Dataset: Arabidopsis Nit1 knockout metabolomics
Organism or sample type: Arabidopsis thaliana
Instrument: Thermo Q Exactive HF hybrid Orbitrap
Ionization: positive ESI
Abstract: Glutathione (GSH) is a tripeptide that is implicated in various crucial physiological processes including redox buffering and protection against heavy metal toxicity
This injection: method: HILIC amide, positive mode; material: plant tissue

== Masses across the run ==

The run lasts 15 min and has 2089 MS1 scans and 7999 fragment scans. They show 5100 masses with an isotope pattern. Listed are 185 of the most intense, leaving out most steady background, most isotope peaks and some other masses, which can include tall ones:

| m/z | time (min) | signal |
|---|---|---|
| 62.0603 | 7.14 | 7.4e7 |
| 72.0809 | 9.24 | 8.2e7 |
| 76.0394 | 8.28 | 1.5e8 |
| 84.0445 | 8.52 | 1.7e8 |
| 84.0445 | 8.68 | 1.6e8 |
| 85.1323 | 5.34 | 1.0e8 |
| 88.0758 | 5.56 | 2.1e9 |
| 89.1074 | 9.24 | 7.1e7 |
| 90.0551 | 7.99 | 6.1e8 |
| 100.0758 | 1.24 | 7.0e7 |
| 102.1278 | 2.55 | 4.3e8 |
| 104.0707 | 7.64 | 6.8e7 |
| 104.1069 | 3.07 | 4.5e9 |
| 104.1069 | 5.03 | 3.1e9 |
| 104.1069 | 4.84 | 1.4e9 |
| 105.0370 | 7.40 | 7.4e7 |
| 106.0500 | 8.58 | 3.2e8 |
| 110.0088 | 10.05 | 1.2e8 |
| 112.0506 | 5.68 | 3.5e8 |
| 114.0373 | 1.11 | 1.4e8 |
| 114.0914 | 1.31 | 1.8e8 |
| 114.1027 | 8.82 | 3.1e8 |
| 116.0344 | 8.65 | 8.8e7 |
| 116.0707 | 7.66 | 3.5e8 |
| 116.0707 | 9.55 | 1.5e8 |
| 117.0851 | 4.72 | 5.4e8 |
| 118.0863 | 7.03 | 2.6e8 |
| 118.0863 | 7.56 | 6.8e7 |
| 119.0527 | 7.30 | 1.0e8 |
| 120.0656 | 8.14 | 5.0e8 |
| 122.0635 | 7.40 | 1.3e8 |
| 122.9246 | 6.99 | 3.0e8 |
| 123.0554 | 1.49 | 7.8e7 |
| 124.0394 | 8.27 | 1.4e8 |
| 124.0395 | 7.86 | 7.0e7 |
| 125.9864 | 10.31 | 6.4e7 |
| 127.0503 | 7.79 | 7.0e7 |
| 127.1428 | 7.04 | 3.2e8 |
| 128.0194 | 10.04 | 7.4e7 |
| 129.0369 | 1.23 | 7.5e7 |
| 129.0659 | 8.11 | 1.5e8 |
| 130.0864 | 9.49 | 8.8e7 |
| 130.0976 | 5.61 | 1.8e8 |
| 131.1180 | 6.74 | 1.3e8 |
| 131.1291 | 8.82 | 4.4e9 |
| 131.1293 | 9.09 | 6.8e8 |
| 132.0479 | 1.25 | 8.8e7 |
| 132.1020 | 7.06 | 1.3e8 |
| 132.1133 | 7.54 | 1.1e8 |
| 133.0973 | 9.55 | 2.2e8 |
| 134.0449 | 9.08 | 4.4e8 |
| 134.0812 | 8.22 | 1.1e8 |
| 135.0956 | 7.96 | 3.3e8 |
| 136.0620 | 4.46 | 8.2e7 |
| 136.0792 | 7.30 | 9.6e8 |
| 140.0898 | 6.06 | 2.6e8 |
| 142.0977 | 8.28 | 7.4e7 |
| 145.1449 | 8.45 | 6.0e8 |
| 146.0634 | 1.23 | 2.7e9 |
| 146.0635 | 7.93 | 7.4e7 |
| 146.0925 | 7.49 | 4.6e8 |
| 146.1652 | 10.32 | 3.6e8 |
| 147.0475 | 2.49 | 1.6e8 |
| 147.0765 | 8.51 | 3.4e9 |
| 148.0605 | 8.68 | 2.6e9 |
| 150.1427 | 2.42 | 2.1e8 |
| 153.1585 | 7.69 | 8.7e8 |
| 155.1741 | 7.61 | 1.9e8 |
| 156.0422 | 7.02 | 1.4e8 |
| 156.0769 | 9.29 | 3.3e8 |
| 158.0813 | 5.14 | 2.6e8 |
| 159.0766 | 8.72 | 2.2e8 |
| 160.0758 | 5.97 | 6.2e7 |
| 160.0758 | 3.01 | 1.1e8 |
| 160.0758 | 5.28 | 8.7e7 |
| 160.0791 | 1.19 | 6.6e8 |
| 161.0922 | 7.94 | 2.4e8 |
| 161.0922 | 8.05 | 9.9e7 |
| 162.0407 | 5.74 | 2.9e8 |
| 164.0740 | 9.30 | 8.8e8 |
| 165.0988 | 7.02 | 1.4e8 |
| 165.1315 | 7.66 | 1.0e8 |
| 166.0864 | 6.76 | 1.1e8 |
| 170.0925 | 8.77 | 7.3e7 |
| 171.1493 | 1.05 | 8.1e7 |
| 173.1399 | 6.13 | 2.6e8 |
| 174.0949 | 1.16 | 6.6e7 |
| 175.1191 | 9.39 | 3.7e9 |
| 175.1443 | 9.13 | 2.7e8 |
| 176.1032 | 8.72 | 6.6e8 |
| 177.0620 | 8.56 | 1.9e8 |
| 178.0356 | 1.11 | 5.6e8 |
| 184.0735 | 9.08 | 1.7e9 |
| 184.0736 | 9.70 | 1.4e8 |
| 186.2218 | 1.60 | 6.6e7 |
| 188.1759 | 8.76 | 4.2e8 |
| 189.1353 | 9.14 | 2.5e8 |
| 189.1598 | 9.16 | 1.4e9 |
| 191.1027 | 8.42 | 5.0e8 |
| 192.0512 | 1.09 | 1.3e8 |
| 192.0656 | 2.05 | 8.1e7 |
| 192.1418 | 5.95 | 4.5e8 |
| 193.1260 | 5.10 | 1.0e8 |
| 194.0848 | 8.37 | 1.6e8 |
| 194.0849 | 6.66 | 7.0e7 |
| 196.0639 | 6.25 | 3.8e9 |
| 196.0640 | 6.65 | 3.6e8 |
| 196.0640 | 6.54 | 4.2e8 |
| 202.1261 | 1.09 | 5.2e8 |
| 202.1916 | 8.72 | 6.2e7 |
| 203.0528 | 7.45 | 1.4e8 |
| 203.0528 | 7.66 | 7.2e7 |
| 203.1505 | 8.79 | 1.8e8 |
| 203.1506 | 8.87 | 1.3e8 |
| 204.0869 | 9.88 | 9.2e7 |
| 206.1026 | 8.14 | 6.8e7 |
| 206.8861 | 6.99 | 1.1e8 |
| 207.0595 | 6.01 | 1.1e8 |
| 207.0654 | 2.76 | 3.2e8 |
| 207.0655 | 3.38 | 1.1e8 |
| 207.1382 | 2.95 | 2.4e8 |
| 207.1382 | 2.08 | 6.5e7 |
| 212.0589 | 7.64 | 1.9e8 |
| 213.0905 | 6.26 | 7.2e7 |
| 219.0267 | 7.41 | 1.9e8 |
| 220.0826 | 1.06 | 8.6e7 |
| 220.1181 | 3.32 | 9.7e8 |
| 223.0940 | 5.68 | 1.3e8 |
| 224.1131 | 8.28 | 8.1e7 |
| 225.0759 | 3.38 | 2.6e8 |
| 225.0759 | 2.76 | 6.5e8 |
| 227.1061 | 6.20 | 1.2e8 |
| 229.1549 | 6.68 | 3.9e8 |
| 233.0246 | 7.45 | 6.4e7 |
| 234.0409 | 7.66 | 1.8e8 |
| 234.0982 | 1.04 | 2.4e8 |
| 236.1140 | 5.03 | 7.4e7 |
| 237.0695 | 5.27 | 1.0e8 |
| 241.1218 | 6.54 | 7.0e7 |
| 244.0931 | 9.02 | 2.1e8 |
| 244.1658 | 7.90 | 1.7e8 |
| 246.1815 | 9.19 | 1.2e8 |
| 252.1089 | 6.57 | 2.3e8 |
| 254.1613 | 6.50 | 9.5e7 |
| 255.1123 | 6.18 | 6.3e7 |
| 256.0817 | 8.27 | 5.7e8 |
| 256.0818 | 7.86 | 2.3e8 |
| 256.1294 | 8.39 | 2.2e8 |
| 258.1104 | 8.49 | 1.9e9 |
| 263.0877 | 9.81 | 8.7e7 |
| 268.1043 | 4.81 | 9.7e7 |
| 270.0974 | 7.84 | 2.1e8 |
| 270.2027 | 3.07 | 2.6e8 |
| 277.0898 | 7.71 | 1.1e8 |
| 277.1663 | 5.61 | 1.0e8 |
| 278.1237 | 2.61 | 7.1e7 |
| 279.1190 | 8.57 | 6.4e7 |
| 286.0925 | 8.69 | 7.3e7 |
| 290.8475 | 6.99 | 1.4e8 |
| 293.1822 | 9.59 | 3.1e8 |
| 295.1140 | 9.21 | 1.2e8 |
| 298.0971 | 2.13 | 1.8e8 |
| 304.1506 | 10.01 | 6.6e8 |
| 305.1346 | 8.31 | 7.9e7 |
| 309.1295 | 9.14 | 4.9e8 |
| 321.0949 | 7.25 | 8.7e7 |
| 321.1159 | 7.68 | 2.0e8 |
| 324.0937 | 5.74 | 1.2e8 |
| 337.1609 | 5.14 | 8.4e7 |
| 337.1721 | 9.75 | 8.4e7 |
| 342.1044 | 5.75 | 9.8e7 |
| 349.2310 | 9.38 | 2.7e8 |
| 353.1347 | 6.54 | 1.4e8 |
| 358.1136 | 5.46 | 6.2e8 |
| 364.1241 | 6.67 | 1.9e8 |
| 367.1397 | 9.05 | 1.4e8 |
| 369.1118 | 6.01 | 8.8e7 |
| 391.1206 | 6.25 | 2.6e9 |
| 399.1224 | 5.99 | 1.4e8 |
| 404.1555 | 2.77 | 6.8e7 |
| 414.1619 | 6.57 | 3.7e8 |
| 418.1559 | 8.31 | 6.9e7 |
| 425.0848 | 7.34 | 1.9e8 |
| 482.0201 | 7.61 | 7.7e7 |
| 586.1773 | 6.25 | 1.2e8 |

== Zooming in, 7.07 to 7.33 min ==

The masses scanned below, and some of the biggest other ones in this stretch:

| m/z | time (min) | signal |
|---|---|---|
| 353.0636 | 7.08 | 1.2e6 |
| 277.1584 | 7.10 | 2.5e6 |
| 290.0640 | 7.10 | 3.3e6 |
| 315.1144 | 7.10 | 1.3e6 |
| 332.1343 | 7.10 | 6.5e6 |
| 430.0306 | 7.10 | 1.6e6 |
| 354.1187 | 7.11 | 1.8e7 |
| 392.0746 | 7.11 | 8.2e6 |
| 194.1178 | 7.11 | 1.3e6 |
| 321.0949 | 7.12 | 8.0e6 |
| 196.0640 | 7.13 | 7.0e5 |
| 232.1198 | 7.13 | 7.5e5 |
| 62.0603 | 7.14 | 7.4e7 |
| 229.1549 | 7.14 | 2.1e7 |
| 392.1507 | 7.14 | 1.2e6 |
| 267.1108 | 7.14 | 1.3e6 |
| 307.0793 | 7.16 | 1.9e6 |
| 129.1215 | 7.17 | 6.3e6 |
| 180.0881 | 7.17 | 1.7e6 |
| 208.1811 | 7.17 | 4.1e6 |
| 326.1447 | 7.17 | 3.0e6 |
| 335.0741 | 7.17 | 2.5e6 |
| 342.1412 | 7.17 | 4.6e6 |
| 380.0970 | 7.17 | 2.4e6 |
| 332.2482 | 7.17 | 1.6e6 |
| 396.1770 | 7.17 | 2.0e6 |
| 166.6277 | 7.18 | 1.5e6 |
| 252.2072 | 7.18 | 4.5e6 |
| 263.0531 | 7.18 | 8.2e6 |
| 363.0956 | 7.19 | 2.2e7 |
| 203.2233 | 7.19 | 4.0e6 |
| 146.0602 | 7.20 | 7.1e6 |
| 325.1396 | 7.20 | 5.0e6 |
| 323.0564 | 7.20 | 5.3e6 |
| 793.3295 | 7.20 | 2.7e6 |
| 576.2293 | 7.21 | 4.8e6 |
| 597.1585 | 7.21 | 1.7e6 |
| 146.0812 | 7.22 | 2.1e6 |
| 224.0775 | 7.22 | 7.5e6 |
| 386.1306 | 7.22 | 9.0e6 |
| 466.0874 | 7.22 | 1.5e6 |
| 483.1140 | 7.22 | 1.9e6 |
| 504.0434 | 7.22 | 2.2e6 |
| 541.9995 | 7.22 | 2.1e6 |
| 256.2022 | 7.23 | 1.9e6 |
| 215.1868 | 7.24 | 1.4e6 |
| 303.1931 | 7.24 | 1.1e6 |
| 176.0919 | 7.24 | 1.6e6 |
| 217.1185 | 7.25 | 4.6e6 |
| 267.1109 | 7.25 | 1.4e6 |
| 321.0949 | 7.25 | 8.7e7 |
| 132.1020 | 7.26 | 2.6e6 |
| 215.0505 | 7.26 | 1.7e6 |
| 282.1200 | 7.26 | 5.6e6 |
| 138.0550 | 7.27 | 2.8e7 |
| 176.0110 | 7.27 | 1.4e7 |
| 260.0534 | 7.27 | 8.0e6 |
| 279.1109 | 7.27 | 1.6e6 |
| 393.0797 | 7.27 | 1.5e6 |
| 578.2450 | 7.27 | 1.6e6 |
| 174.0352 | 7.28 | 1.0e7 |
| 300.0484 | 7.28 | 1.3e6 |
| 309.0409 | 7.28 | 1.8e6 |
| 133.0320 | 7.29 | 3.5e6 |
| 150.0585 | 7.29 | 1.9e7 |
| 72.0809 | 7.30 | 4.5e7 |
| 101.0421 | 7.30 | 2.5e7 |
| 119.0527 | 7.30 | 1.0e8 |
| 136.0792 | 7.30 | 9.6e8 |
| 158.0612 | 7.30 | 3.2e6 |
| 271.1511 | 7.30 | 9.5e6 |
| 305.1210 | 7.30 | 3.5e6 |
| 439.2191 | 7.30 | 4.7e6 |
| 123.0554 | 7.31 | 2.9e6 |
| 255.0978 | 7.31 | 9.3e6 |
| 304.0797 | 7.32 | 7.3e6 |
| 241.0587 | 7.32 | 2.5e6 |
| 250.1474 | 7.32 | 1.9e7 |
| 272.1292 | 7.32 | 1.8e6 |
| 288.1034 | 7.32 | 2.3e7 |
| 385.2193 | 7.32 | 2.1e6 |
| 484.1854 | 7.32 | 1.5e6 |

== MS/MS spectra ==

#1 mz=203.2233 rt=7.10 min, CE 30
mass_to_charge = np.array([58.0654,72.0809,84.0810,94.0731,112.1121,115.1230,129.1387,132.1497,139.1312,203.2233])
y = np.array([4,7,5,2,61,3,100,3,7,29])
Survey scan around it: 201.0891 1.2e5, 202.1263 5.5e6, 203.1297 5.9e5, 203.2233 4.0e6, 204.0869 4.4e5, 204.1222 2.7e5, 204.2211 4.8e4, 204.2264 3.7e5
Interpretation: Likely formula C10H26N4 ([M+H]+, ion C10H27N4+). Class: Organonitrogen compounds.
Annotated peaks:
m/z 58.0654 C3H8N+ (C7H19N3 lost)
m/z 72.0809 C4H10N+ (C6H17N3 lost)
m/z 84.0810 C5H10N+
m/z 129.1387 C7H17N2+ (C3H10N2 lost)
m/z 203.2233 precursor

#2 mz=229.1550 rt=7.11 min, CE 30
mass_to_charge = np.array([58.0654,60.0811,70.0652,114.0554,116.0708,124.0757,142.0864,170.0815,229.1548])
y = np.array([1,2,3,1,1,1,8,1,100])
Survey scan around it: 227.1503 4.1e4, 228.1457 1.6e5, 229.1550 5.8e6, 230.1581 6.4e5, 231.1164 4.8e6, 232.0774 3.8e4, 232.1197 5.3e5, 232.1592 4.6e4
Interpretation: [M]+ of C11H21N2O3, probably Tmap, CC(C(=O)N1CCCC1C(=O)[O-])[N+](C)(C)C. Class: Carboxylic acids and derivatives.
Possible structures for C11H20N2O3 [M]+ (probability):
Tmap, CC(C(=O)N1CCCC1C(=O)[O-])[N+](C)(C)C (0.71)
something else (0.29)
Annotated peaks:
m/z 58.0654 C3H8N+ (C8H13NO3 lost)
m/z 60.0811 C3H10N+ protonated trimethylamine
m/z 70.0652 C4H8N+ pyrrolinium (proline/pyrrolidine immonium)
m/z 114.0554 C5H8NO2+ (C6H13NO lost)
m/z 116.0708 C5H10NO2+ (C6H11NO lost)
m/z 124.0757 C7H10NO+ (C4H11NO2 lost)
m/z 142.0864 C7H12NO2+ (C4H9NO lost)
m/z 170.0815 C8H12NO3+ (C3H9N lost)
m/z 229.1548 precursor

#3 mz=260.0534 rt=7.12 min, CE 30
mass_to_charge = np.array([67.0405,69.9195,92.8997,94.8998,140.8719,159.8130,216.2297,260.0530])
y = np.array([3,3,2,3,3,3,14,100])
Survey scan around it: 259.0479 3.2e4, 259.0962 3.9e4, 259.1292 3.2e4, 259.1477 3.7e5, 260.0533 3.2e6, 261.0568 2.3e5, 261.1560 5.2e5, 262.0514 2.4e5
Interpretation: Reads as inorganic or metal-containing ion.

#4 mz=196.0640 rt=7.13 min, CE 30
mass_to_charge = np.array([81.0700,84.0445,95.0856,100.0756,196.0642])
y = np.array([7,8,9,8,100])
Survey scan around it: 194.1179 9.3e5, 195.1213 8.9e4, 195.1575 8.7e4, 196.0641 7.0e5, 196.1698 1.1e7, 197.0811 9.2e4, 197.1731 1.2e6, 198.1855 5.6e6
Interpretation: Best ion formula, uncertain: C6H14NO4S+. The spectrum may be mixed.
Annotated peaks:
m/z 81.0700 C6H9+
m/z 84.0445 C4H6NO+
m/z 100.0756 C5H10NO+ (CH4O3S lost)
m/z 196.0642 precursor

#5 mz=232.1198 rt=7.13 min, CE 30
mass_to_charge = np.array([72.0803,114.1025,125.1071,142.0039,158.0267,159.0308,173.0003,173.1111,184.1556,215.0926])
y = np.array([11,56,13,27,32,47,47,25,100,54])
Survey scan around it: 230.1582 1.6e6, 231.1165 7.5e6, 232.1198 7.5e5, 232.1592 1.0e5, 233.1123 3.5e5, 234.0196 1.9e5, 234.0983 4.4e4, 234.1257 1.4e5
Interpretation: Mass differences fit NH3 to 215.0926. Small ions: 125.1071 C7H13N2+, 114.1025 C5H12N3+. No confident formula. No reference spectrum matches.

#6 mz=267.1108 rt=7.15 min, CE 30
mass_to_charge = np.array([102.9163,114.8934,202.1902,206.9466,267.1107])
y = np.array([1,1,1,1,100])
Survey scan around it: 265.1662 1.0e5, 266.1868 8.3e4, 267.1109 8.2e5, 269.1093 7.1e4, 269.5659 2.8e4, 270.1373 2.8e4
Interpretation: Ion formula C11H20KN2O3+; adduct and structure open. Another ion of the same compound would help confirm this.

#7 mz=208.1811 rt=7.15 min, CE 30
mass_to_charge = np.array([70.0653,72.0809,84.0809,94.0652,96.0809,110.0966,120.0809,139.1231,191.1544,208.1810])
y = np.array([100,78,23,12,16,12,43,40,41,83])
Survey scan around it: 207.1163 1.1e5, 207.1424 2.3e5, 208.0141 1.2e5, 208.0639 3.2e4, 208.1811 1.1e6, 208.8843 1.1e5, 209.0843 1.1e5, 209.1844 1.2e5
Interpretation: Ion formula C12H22N3+; adduct and structure open.
Annotated peaks:
m/z 70.0653 C4H8N+ (C8H14N2 lost)
m/z 72.0809 C4H10N+ (C8H12N2 lost)
m/z 84.0809 C5H10N+ (C7H12N2 lost)
m/z 94.0652 C6H8N+ (C6H14N2 lost)
m/z 96.0809 C6H10N+ (C6H12N2 lost)
m/z 110.0966 C7H12N+ (C5H10N2 lost)
m/z 120.0809 C8H10N+ (C4H12N2 lost)
m/z 139.1231 C8H15N2+ (C4H7N lost)
m/z 191.1544 C12H19N2+ (NH3 lost)
m/z 208.1810 precursor

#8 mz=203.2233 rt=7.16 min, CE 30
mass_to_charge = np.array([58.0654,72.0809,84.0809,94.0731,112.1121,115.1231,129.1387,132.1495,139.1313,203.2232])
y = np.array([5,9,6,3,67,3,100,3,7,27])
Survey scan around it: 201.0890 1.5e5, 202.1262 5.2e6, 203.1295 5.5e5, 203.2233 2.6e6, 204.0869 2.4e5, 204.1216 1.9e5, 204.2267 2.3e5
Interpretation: Likely formula C10H26N4 ([M+H]+, ion C10H27N4+). Class: Organonitrogen compounds.
Annotated peaks:
m/z 58.0654 C3H8N+ (C7H19N3 lost)
m/z 72.0809 C4H10N+ (C6H17N3 lost)
m/z 84.0809 C5H10N+
m/z 129.1387 C7H17N2+ (C3H10N2 lost)
m/z 203.2232 precursor

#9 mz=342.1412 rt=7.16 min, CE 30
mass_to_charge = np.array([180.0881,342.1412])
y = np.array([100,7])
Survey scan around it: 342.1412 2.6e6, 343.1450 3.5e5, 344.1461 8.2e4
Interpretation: Best ion formula, uncertain: C13H20N5O6+. A better scan would help confirm this.
Annotated peaks:
m/z 180.0881 C7H10N5O+ (C6H10O5 lost)
m/z 342.1412 precursor

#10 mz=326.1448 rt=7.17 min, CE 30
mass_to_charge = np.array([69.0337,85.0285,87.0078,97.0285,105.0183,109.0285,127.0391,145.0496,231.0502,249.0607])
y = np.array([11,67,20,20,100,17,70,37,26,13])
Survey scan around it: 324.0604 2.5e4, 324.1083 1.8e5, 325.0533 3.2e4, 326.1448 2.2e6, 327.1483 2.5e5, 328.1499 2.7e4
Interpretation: Likely formula C12H20O9 ([M+NH4]+, ion C12H24NO9+). Class: Organooxygen compounds.
Possible structures for C12H20O9 [M+NH4]+ (probability):
CC(C)OC1OC(COC(=O)CC(=O)O)C(O)C(O)C1O (in silico) (0.15)
CCCOC1OC(COC(=O)CC(=O)O)C(O)C(O)C1O (in silico) (0.07)
something else (0.78)
Annotated peaks:
m/z 69.0337 C4H5O+
m/z 85.0285 C4H5O2+
m/z 87.0078 C3H3O3+
m/z 97.0285 C5H5O2+
m/z 105.0183 C3H5O4+
m/z 109.0285 C6H5O2+
m/z 127.0391 C6H7O3+
m/z 145.0496 C6H9O4+ (C6H15NO5 lost)
m/z 231.0502 C9H11O7+
m/z 249.0607 C9H13O8+

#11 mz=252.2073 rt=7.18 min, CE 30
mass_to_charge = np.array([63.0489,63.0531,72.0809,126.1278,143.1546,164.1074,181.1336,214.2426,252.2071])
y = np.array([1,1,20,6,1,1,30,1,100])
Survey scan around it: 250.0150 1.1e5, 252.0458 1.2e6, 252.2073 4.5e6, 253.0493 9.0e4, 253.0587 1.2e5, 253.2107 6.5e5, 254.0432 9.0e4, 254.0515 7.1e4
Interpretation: Likely formula C14H25N3O ([M+H]+, ion C14H26N3O+).
Annotated peaks:
m/z 72.0809 C4H10N+ (C10H16N2O lost)
m/z 126.1278 C8H16N+ (C6H10N2O lost)
m/z 181.1336 C10H17N2O+ (C4H9N lost)
m/z 252.2071 precursor

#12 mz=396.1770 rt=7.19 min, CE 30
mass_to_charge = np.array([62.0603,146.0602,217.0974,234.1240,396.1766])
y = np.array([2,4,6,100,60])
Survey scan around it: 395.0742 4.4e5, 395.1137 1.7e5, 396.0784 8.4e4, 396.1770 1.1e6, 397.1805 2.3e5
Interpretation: Likely formula C18H25N3O7 ([M+H]+, ion C18H26N3O7+).
Annotated peaks:
m/z 146.0602 C9H8NO+
m/z 217.0974 C12H13N2O2+ (C6H13NO5 lost)
m/z 234.1240 C12H16N3O2+ (C6H10O5 lost)
m/z 396.1766 precursor

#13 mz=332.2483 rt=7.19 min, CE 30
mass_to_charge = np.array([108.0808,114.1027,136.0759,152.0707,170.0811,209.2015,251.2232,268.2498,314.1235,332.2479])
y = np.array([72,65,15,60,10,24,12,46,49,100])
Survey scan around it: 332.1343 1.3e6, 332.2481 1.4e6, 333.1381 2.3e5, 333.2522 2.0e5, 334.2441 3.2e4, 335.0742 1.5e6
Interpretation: Small ions: 114.1027 C5H12N3+, 108.0808 C7H10N+. No confident formula. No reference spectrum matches.

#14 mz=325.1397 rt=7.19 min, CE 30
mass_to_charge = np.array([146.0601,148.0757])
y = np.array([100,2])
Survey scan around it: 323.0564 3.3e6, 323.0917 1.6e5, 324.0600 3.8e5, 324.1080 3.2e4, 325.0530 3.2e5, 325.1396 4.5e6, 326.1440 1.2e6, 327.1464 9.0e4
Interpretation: Best ion formula, uncertain: C15H21N2O6+.
Annotated peaks:
m/z 146.0601 C9H8NO+ (C6H13NO5 lost)

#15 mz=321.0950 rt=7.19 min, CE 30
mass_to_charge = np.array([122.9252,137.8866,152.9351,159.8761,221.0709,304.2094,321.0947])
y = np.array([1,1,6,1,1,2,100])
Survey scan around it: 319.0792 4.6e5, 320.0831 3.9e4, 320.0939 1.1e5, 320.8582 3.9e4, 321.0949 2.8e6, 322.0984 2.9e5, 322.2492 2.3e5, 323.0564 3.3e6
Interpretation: Best ion formula, uncertain: C11H22KO8+. Another ion of the same compound would help confirm this.

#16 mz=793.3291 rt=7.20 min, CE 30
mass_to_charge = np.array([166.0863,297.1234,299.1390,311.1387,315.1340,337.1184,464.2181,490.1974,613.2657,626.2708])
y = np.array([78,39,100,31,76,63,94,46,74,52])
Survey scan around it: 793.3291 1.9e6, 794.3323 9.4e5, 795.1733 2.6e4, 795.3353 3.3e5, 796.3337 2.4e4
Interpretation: Tentatively Bn-NCC-2, C=CC1=C(C)C(Cc2[nH]c(C3c4[nH]c(Cc5[nH]c(C=O)c(C)c5CCOC5OC(CO)C(O)C(O)C5O)c(C)c4C(=O)C3C(=O)O)c(CCC(=O)O)c2C)NC1=O or a related isomer (C40H48N4O13, [M+H]+). Class: Tetrapyrroles and derivatives.
Possible structures for C40H48N4O13 [M+H]+ (probability):
Bn-NCC-2, C=CC1=C(C)C(Cc2[nH]c(C3c4[nH]c(Cc5[nH]c(C=O)c(C)c5CCOC5OC(CO)C(O)C(O)C5O)c(C)c4C(=O)C3C(=O)O)c(CCC(=O)O)c2C)NC1=O (0.33)
C=CC1=C(C)C(Cc2[nH]c(C3c4[nH]c(Cc5[nH]c(C=O)c(C)c5CCO)c(C)c4C(=O)C3C(=O)O)c(CCC(=O)OC3OC(CO)C(O)C(O)C3O)c2C)NC1=O (in silico) (0.03)
something else (0.64)
Annotated peaks:
m/z 166.0863 C9H12NO2+
m/z 297.1234 C17H17N2O3+
m/z 299.1390 C17H19N2O3+
m/z 311.1387 C18H19N2O3+
m/z 315.1340 C17H19N2O4+
m/z 337.1184 C19H17N2O4+
m/z 464.2181 C26H30N3O5+
m/z 490.1974 C27H28N3O6+
m/z 613.2657 C34H37N4O7+ (C6H12O6 lost)
m/z 626.2708 C32H40N3O10+ (C8H9NO3 lost)

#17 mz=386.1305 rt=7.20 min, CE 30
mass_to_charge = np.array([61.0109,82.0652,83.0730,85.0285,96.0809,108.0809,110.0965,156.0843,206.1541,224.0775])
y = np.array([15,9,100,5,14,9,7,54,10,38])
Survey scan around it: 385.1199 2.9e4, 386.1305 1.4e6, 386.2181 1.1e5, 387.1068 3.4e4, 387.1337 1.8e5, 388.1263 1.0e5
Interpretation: Likely formula C14H27NO7S2 ([M+H]+, ion C14H28NO7S2+). Class: Organooxygen compounds.
Possible structures for C14H27NO7S2 [M+H]+ (probability):
CS(=O)CCCCCCC(=NO)SC1OC(CO)C(O)C(O)C1O (0.16)
CSCCCCCCC(=NO)S(=O)C1OC(CO)C(O)C(O)C1O (in silico) (0.04)
something else (0.80)
Annotated peaks:
m/z 61.0109 C2H5S+
m/z 82.0652 C5H8N+
m/z 85.0285 C4H5O2+
m/z 96.0809 C6H10N+
m/z 108.0809 C7H10N+
m/z 110.0965 C7H12N+
m/z 156.0843 C8H14NS+
m/z 206.1541 C13H20NO+
m/z 224.0775 C8H18NO2S2+ (C6H10O5 lost)

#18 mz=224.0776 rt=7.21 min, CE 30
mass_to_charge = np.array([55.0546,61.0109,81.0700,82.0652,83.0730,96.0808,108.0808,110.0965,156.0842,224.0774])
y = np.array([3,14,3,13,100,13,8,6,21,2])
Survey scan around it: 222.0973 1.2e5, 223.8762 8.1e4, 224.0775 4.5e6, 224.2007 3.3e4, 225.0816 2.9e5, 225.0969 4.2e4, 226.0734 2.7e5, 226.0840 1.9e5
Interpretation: Elutes with scan 17, which has this ion among its fragments, so it may be a piece formed before the scan. Without that clue: Ranked ion formulas (unconfirmed): C8H18NO2S2+, score 0.88. If C8H18NO2S2+: assigned ions: 156.0842 C8H14NS+, 110.0965 C7H12N+, 108.0808 C7H10N+, 96.0808 C6H10N+, 82.0652 C5H8N+, 61.0109 C2H5S+. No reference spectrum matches.

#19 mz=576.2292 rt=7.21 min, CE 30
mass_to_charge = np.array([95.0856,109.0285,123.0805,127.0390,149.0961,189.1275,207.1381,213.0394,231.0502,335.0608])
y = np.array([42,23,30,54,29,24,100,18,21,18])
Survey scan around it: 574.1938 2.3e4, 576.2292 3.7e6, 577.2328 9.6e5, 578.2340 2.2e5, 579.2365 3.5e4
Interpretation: Likely formula C25H34O14 ([M+NH4]+, ion C25H38NO14+).
Annotated peaks:
m/z 95.0856 C7H11+
m/z 109.0285 C6H5O2+
m/z 123.0805 C8H11O+
m/z 127.0390 C6H7O3+
m/z 149.0961 C10H13O+
m/z 189.1275 C13H17O+
m/z 207.1381 C13H19O2+
m/z 213.0394 C9H9O6+
m/z 231.0502 C9H11O7+
m/z 335.0608 C12H15O11+

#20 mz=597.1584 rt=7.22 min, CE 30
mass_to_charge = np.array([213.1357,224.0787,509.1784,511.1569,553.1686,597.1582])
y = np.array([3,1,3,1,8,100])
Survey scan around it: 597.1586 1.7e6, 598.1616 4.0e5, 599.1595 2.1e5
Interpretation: Appears at about the same time as scan 19, and together they fit one molecule, C25H34O14, as [M+NH4]+ there and [M+K]+ here. So this ion is probably C25H34KO14+.
Annotated peaks:
m/z 509.1784 C23H34KO10+ (C2O4 lost)
m/z 511.1569 C22H32KO11+ (C3H2O3 lost)
m/z 553.1686 C24H34KO12+ (CO2 lost)
m/z 597.1582 precursor

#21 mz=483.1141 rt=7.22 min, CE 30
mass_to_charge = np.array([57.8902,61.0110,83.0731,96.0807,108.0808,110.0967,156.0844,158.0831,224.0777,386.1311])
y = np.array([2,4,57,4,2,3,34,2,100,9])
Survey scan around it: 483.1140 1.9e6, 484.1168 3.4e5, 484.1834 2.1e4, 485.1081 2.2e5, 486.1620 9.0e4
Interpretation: Tentatively (Methylsulfinyl)hexyl glucosinolate, C[S+]([O-])CCCCCCC(=NOS(=O)(=O)O)SC1OC(CO)C(O)C(O)C1O (C14H27NO10S3, [M+NH4]+). Class: Organooxygen compounds.
Possible structures for C14H27NO10S3 [M+NH4]+ (probability):
(Methylsulfinyl)hexyl glucosinolate, C[S+]([O-])CCCCCCC(=NOS(=O)(=O)O)SC1OC(CO)C(O)C(O)C1O (0.64)
something else (0.36)
Annotated peaks:
m/z 96.0807 C6H10N+
m/z 156.0844 C8H14NS+
m/z 224.0777 C8H18NO2S2+
m/z 386.1311 C14H28NO7S2+ (H3NO3S lost)

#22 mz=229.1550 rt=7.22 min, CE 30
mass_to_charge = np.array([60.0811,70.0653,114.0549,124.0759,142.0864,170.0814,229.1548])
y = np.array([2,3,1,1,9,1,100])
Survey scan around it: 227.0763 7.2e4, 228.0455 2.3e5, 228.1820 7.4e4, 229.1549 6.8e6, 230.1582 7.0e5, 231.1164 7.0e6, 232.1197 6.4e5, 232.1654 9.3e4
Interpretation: [M]+ of C11H21N2O3, probably Tmap, CC(C(=O)N1CCCC1C(=O)[O-])[N+](C)(C)C. Class: Carboxylic acids and derivatives.
Possible structures for C11H20N2O3 [M]+ (probability):
Tmap, CC(C(=O)N1CCCC1C(=O)[O-])[N+](C)(C)C (0.70)
something else (0.30)
Annotated peaks:
m/z 60.0811 C3H10N+ protonated trimethylamine
m/z 70.0653 C4H8N+ pyrrolinium (proline/pyrrolidine immonium)
m/z 114.0549 C5H8NO2+ (C6H13NO lost)
m/z 124.0759 C7H10NO+ (C4H11NO2 lost)
m/z 142.0864 C7H12NO2+ (C4H9NO lost)
m/z 170.0814 C8H12NO3+ (C3H9N lost)
m/z 229.1548 precursor

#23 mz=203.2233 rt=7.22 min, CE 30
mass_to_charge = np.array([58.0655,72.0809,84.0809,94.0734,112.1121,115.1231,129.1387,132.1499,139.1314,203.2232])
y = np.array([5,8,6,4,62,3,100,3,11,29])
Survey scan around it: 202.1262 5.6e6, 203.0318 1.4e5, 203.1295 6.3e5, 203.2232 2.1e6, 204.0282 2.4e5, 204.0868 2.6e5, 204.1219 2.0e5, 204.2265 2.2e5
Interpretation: Likely formula C10H26N4 ([M+H]+, ion C10H27N4+). Class: Organonitrogen compounds.
Annotated peaks:
m/z 58.0655 C3H8N+ (C7H19N3 lost)
m/z 72.0809 C4H10N+ (C6H17N3 lost)
m/z 84.0809 C5H10N+
m/z 129.1387 C7H17N2+ (C3H10N2 lost)
m/z 203.2232 precursor

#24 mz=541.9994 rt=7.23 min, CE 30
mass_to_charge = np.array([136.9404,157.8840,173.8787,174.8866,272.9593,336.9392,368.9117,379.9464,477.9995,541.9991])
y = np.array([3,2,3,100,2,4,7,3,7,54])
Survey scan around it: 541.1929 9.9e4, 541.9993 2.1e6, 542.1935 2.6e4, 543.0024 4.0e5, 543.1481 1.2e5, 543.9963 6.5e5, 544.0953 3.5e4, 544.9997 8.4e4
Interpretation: Reads as inorganic or metal-containing ion.

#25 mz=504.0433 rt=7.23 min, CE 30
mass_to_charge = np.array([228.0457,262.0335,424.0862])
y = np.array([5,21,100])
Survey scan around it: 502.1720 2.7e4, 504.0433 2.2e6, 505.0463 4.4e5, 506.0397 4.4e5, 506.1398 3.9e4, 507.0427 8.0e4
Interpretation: Appears at about the same time as scan 21, and together they fit one molecule, C14H27NO10S3, as [M+NH4]+ there and [M+K]+ here. Tentatively (Methylsulfinyl)hexyl glucosinolate, C[S+]([O-])CCCCCCC(=NOS(=O)(=O)O)SC1OC(CO)C(O)C(O)C1O (C14H27NO10S3, [M+K]+). Class: Organooxygen compounds. Another ion of the same compound would help confirm this.
Annotated peaks:
m/z 228.0457 C8H15KNO2S+
m/z 424.0862 C14H27KNO7S2+ (SO3 lost)

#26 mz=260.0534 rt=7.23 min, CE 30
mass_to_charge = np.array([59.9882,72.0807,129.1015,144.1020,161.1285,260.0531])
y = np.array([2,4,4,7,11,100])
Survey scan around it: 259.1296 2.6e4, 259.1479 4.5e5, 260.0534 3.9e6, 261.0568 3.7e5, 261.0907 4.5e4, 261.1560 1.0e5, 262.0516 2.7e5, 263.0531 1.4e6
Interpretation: Best ion formula, uncertain: C6H15NO8P+. A better scan would help confirm this.

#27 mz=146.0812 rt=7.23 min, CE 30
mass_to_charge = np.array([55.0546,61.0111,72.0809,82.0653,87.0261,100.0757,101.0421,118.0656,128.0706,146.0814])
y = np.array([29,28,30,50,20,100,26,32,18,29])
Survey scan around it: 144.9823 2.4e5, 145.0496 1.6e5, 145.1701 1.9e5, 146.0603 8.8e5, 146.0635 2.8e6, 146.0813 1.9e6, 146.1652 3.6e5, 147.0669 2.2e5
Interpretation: Likely formula C6H11NO3 ([M+H]+, ion C6H12NO3+). Class: Carboxylic acids and derivatives. The spectrum may be mixed.
Possible structures for C6H11NO3 [M+H]+ (probability):
O=C(O)C1CCC(O)CN1 (0.13)
[(2R,3S,4R)-3-hydroxy-4-methylpyrrolidin-2-yl] formate, CC1CNC(OC=O)C1O (0.05)
CN1CC(O)CC1C(=O)O (0.04)
something else (0.78)
Annotated peaks:
m/z 55.0546 C4H7+ (C2H5NO3 lost)
m/z 72.0809 C4H10N+ (C2H2O3 lost)
m/z 82.0653 C5H8N+ (CH2O2 + H2O lost)
m/z 100.0757 C5H10NO+ (CH2O2 lost)
m/z 128.0706 C6H10NO2+ (H2O lost)
m/z 146.0814 precursor

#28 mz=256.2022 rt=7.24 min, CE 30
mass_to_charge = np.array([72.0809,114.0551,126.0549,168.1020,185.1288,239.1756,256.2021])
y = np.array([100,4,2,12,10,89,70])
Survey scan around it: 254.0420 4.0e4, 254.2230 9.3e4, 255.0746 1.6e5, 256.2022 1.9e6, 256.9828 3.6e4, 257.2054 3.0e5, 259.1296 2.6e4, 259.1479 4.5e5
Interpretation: Likely formula C13H25N3O2 ([M+H]+, ion C13H26N3O2+).
Annotated peaks:
m/z 72.0809 C4H10N+ (C9H16N2O2 lost)
m/z 114.0551 C5H8NO2+ (C8H18N2 lost)
m/z 168.1020 C9H14NO2+ (C4H12N2 lost)
m/z 185.1288 C9H17N2O2+ (C4H9N lost)
m/z 239.1756 C13H23N2O2+ (NH3 lost)
m/z 256.2021 precursor

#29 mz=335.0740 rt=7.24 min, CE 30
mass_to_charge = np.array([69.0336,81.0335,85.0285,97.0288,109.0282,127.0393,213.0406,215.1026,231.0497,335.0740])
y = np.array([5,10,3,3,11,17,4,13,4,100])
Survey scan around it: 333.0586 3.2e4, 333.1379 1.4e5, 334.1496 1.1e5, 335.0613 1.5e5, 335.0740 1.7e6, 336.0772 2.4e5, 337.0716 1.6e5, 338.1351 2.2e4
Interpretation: Small ions: 127.0393 C6H7O3+, 109.0282 C6H5O2+, 97.0288 C5H5O2+, 85.0285 C4H5O2+, 81.0335 C5H5O+, 69.0336 C4H5O+. No confident formula. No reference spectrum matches.

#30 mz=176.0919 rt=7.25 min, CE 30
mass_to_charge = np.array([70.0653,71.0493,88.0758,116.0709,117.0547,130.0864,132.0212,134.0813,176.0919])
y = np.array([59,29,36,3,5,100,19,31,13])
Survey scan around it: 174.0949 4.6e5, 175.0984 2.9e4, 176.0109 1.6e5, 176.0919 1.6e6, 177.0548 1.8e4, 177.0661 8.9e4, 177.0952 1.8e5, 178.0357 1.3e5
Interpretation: Likely formula C7H13NO4 ([M+H]+, ion C7H14NO4+).
Possible structures for C7H13NO4 [M+H]+ (probability):
5-acetamido-2-hydroxypentanoic acid, CC(=O)NCCCC(O)C(=O)O (0.11)
2-acetamido-5-hydroxypentanoic acid, CC(=O)NC(CCCO)C(=O)O (in silico) (0.07)
something else (0.82)
Annotated peaks:
m/z 70.0653 C4H8N+ (C3H6O4 lost)
m/z 71.0493 C4H7O+ (C3H7NO3 lost)
m/z 88.0758 C4H10NO+ (C3H4O3 lost)
m/z 117.0547 C5H9O3+ (C2H5NO lost)
m/z 130.0864 C6H12NO2+ (CH2O2 lost)
m/z 134.0813 C5H12NO3+ (C2H2O lost)
m/z 176.0919 precursor

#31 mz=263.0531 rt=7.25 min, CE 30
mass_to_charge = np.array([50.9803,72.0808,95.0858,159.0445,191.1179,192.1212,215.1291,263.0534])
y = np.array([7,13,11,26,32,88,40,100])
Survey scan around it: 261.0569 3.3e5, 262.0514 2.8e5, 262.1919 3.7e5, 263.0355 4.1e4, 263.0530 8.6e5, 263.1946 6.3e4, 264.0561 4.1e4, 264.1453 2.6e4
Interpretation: Small ions: 95.0858 C7H11+, 72.0808 C4H10N+. No confident formula. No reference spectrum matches.

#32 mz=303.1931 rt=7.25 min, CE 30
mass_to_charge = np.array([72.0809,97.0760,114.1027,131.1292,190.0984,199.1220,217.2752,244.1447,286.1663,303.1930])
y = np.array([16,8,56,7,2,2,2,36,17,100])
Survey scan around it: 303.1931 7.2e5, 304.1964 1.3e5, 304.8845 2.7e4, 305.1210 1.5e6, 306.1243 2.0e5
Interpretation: Likely formula C15H22N6O ([M+H]+, ion C15H23N6O+).
Annotated peaks:
m/z 72.0809 C4H10N+
m/z 97.0760 C5H9N2+
m/z 114.1027 C5H12N3+ (C10H11N3O lost)
m/z 131.1292 C5H15N4+ (C10H8N2O lost)
m/z 244.1447 C14H18N3O+ (CH5N3 lost)
m/z 286.1663 C15H20N5O+ (NH3 lost)
m/z 303.1930 precursor

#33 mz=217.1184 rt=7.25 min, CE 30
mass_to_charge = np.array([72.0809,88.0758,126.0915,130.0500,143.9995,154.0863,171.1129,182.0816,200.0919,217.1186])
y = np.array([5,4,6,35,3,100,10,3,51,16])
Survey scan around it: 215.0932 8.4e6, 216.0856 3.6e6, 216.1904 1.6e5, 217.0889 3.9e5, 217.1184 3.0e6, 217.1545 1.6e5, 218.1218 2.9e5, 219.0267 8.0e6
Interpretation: Likely formula C9H16N2O4 ([M+H]+, ion C9H17N2O4+). Class: Carboxylic acids and derivatives.
Possible structures for C9H16N2O4 [M+H]+ (probability):
CC(=O)C(C)NC(CCC(N)=O)C(=O)O (in silico) (0.15)
5-amino-2-morpholin-4-yl-5-oxopentanoic acid, NC(=O)CCC(C(=O)O)N1CCOCC1 (0.13)
something else (0.72)
Annotated peaks:
m/z 72.0809 C4H10N+ (C5H7NO4 lost)
m/z 126.0915 C7H12NO+ (C2H5NO3 lost)
m/z 130.0500 C5H8NO3+ (C4H9NO lost)
m/z 154.0863 C8H12NO2+ (CH5NO2 lost)
m/z 171.1129 C8H15N2O2+ (CH2O2 lost)
m/z 200.0919 C9H14NO4+ (NH3 lost)
m/z 217.1186 precursor

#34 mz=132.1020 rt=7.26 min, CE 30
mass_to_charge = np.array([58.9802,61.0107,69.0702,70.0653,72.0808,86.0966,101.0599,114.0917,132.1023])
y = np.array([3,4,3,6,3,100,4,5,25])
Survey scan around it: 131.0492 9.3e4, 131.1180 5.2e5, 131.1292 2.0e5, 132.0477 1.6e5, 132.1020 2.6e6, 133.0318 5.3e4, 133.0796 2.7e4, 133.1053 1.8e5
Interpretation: Tentatively Isoleucine, CCC(C)C(N)C(=O)O or a related isomer (C6H13NO2, [M+H]+). Class: Carboxylic acids and derivatives.
Annotated peaks:
m/z 70.0653 C4H8N+ (C2H6O2 lost)
m/z 86.0966 C5H12N+ (CH2O2 lost)
m/z 114.0917 C6H12NO+ (H2O lost)
m/z 132.1023 precursor

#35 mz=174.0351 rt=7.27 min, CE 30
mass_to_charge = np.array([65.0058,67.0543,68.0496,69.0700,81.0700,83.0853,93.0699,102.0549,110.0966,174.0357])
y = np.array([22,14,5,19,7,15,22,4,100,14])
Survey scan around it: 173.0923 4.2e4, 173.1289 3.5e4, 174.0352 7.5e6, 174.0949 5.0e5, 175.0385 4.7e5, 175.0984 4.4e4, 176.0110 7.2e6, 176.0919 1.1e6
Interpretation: Ion formula C5H13KNOS+; adduct and structure open. Another ion of the same compound would help confirm this.

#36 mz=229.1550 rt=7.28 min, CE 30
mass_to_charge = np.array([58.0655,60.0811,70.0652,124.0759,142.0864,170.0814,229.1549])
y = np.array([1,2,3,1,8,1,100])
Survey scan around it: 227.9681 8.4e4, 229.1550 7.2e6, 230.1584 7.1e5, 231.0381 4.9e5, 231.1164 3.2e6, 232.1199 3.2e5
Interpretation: [M]+ of C11H21N2O3, probably Tmap, CC(C(=O)N1CCCC1C(=O)[O-])[N+](C)(C)C. Class: Carboxylic acids and derivatives.
Possible structures for C11H20N2O3 [M]+ (probability):
Tmap, CC(C(=O)N1CCCC1C(=O)[O-])[N+](C)(C)C (0.71)
something else (0.29)
Annotated peaks:
m/z 58.0655 C3H8N+ (C8H13NO3 lost)
m/z 60.0811 C3H10N+ protonated trimethylamine
m/z 70.0652 C4H8N+ pyrrolinium (proline/pyrrolidine immonium)
m/z 124.0759 C7H10NO+ (C4H11NO2 lost)
m/z 142.0864 C7H12NO2+ (C4H9NO lost)
m/z 170.0814 C8H12NO3+ (C3H9N lost)
m/z 229.1549 precursor

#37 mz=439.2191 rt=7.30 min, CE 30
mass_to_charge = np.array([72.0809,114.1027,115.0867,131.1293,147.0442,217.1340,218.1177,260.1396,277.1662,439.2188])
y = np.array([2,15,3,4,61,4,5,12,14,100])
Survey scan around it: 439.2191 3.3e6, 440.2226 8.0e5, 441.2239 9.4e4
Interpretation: Likely formula C20H30N4O7 ([M+H]+, ion C20H31N4O7+). Class: Organooxygen compounds.
Possible structures for C20H30N4O7 [M+H]+ (probability):
N=C(N)NCCCCNC(=O)C=Cc1ccc(OC2OC(CO)C(O)C(O)C2O)cc1 (in silico) (0.21)
something else (0.79)
Annotated peaks:
m/z 114.1027 C5H12N3+
m/z 115.0867 C5H11N2O+
m/z 131.1293 C5H15N4+
m/z 147.0442 C9H7O2+
m/z 217.1340 C13H17N2O+
m/z 218.1177 C13H16NO2+
m/z 260.1396 C14H18N3O2+ (C6H13NO5 lost)
m/z 277.1662 C14H21N4O2+ (C6H10O5 lost)
m/z 439.2188 precursor

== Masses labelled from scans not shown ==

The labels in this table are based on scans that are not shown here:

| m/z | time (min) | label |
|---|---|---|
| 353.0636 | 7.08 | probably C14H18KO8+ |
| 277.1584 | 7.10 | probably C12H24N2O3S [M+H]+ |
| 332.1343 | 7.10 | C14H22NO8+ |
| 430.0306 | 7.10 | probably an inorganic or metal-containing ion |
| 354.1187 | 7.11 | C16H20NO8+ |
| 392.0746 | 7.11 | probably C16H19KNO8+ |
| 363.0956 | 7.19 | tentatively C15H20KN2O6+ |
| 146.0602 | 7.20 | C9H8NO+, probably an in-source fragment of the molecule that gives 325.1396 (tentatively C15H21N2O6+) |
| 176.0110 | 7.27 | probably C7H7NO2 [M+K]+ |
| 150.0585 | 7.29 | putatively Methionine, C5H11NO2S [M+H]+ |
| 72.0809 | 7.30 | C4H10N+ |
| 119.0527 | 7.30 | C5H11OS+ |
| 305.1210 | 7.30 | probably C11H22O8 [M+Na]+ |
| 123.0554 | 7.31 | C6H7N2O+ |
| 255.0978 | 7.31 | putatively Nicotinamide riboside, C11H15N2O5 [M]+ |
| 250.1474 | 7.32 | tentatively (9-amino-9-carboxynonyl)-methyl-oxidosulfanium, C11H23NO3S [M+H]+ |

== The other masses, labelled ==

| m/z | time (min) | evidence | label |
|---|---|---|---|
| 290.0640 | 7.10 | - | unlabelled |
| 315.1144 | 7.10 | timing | probably [M+K]+ of the molecule that gives 277.1584 (C12H24N2O3S) |
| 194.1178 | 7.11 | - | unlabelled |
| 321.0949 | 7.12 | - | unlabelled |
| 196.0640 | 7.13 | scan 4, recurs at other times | tentatively C6H14NO4S+ (the spectrum may be mixed) (perhaps background, or a peak's tail) |
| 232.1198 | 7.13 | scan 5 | unlabelled |
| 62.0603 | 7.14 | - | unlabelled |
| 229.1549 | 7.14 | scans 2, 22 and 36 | likely Tmap, C11H21N2O3 [M]+ |
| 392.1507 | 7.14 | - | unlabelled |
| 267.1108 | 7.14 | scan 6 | probably C11H20KN2O3+ |
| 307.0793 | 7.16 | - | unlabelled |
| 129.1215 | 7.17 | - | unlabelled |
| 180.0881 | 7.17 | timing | probably an in-source fragment of the molecule that gives 342.1412 (tentatively C13H20N5O6+) |
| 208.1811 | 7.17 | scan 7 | C12H22N3+ |
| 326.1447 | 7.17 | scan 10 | probably C12H20O9 [M+NH4]+ |
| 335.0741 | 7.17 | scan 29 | unlabelled |
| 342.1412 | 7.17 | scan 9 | tentatively C13H20N5O6+ |
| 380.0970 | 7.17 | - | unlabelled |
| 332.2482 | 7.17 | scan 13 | unlabelled |
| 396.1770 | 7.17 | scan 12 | probably C18H25N3O7 [M+H]+ |
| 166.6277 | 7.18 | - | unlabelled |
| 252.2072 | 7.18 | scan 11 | probably C14H25N3O [M+H]+ |
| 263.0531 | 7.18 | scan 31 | unlabelled |
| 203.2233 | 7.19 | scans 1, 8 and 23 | probably C10H26N4 [M+H]+ |
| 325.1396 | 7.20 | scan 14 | tentatively C15H21N2O6+ |
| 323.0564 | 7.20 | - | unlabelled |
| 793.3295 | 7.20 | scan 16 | tentatively Bn-NCC-2 or an isomer, C40H48N4O13 [M+H]+ |
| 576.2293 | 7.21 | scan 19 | probably C25H34O14 [M+NH4]+ |
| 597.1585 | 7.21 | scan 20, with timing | probably [M+K]+ of the molecule that gives 576.2293 (C25H34O14) |
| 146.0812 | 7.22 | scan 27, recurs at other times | probably C6H11NO3 [M+H]+ (the spectrum may be mixed) (perhaps background, or a peak's tail) |
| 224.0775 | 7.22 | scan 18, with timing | probably an in-source fragment of the molecule that gives 386.1306 (C14H27NO7S2) |
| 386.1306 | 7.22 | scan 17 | probably C14H27NO7S2 [M+H]+ |
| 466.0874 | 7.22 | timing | probably [M+H]+ of the molecule that gives 504.0434 (tentatively (Methylsulfinyl)hexyl glucosinolate) |
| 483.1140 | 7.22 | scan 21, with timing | probably [M+NH4]+ of the molecule that gives 504.0434 (tentatively (Methylsulfinyl)hexyl glucosinolate) |
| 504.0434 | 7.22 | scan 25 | tentatively (Methylsulfinyl)hexyl glucosinolate, C14H27NO10S3 [M+K]+ |
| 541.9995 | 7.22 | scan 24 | probably an inorganic or metal-containing ion |
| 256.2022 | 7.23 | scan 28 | probably C13H25N3O2 [M+H]+ |
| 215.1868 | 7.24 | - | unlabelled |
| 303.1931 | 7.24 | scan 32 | probably C15H22N6O [M+H]+ |
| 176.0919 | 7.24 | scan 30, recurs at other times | probably C7H13NO4 [M+H]+ (perhaps background, or a peak's tail) |
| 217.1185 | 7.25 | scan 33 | probably C9H16N2O4 [M+H]+ |
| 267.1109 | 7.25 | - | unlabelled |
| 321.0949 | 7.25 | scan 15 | tentatively C11H22KO8+ |
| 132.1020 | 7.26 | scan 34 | tentatively Isoleucine or an isomer, C6H13NO2 [M+H]+ |
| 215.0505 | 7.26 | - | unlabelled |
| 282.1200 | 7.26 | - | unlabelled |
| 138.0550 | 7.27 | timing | probably [M+H]+ of the molecule that gives 176.0110 (C7H7NO2) |
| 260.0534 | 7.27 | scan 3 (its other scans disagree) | probably an inorganic or metal-containing ion |
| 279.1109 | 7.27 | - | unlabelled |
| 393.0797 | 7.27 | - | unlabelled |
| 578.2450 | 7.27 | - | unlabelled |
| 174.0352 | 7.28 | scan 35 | probably C5H13KNOS+, which with 136.0792, 158.0612 and 271.1511 fits [M+K]+ of C5H13NOS |
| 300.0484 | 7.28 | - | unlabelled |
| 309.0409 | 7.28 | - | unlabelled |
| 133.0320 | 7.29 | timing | probably [M+H-NH3]+ of the molecule that gives 150.0585 (putatively Methionine) |
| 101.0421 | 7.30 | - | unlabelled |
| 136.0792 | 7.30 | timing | probably [M+H]+ of the molecule that gives 174.0352 (C5H13NOS) |
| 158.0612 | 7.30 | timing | probably [M+Na]+ of the molecule that gives 174.0352 (C5H13NOS) |
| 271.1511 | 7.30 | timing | probably [2M+H]+ of the molecule that gives 174.0352 (C5H13NOS) |
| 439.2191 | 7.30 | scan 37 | probably C20H30N4O7 [M+H]+ |
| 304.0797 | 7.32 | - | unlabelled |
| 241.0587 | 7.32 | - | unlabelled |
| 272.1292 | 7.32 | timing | probably [M+Na]+ of the molecule that gives 250.1474 (C11H23NO3S) |
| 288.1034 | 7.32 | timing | probably [M+K]+ of the molecule that gives 250.1474 (C11H23NO3S) |
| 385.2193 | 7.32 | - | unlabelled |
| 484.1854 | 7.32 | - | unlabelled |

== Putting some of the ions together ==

- At 7.10 min, 2 masses probably come from one molecule, C12H24N2O3S: 277.1584 [M+H]+ and 315.1144 [M+K]+.
- At 7.21 min, 2 masses probably come from one molecule, C25H34O14: 576.2293 [M+NH4]+ and 597.1585 [M+K]+.
- At 7.22 min, 3 masses probably come from one molecule, tentatively (Methylsulfinyl)hexyl glucosinolate (C14H27NO10S3): 504.0434 [M+K]+, 466.0874 [M+H]+ and 483.1140 [M+NH4]+.
- At 7.22 min, 2 masses probably come from one molecule, C14H27NO7S2: 386.1306 [M+H]+ and 224.0775 fragment.
- At 7.27 min, 2 masses probably come from one molecule, C7H7NO2: 176.0110 [M+K]+ and 138.0550 [M+H]+.
- At 7.28 min, 4 masses probably come from one molecule, C5H13NOS: 174.0352 [M+K]+, 136.0792 [M+H]+, 158.0612 [M+Na]+ and 271.1511 [2M+H]+.
- At 7.29 min, 2 masses probably come from one molecule, putatively Methionine (C5H11NO2S): 150.0585 [M+H]+ and 133.0320 [M+H-NH3]+.
- At 7.32 min, 3 masses probably come from one molecule, tentatively (9-amino-9-carboxynonyl)-methyl-oxidosulfanium (C11H23NO3S): 250.1474 [M+H]+, 272.1292 [M+Na]+ and 288.1034 [M+K]+.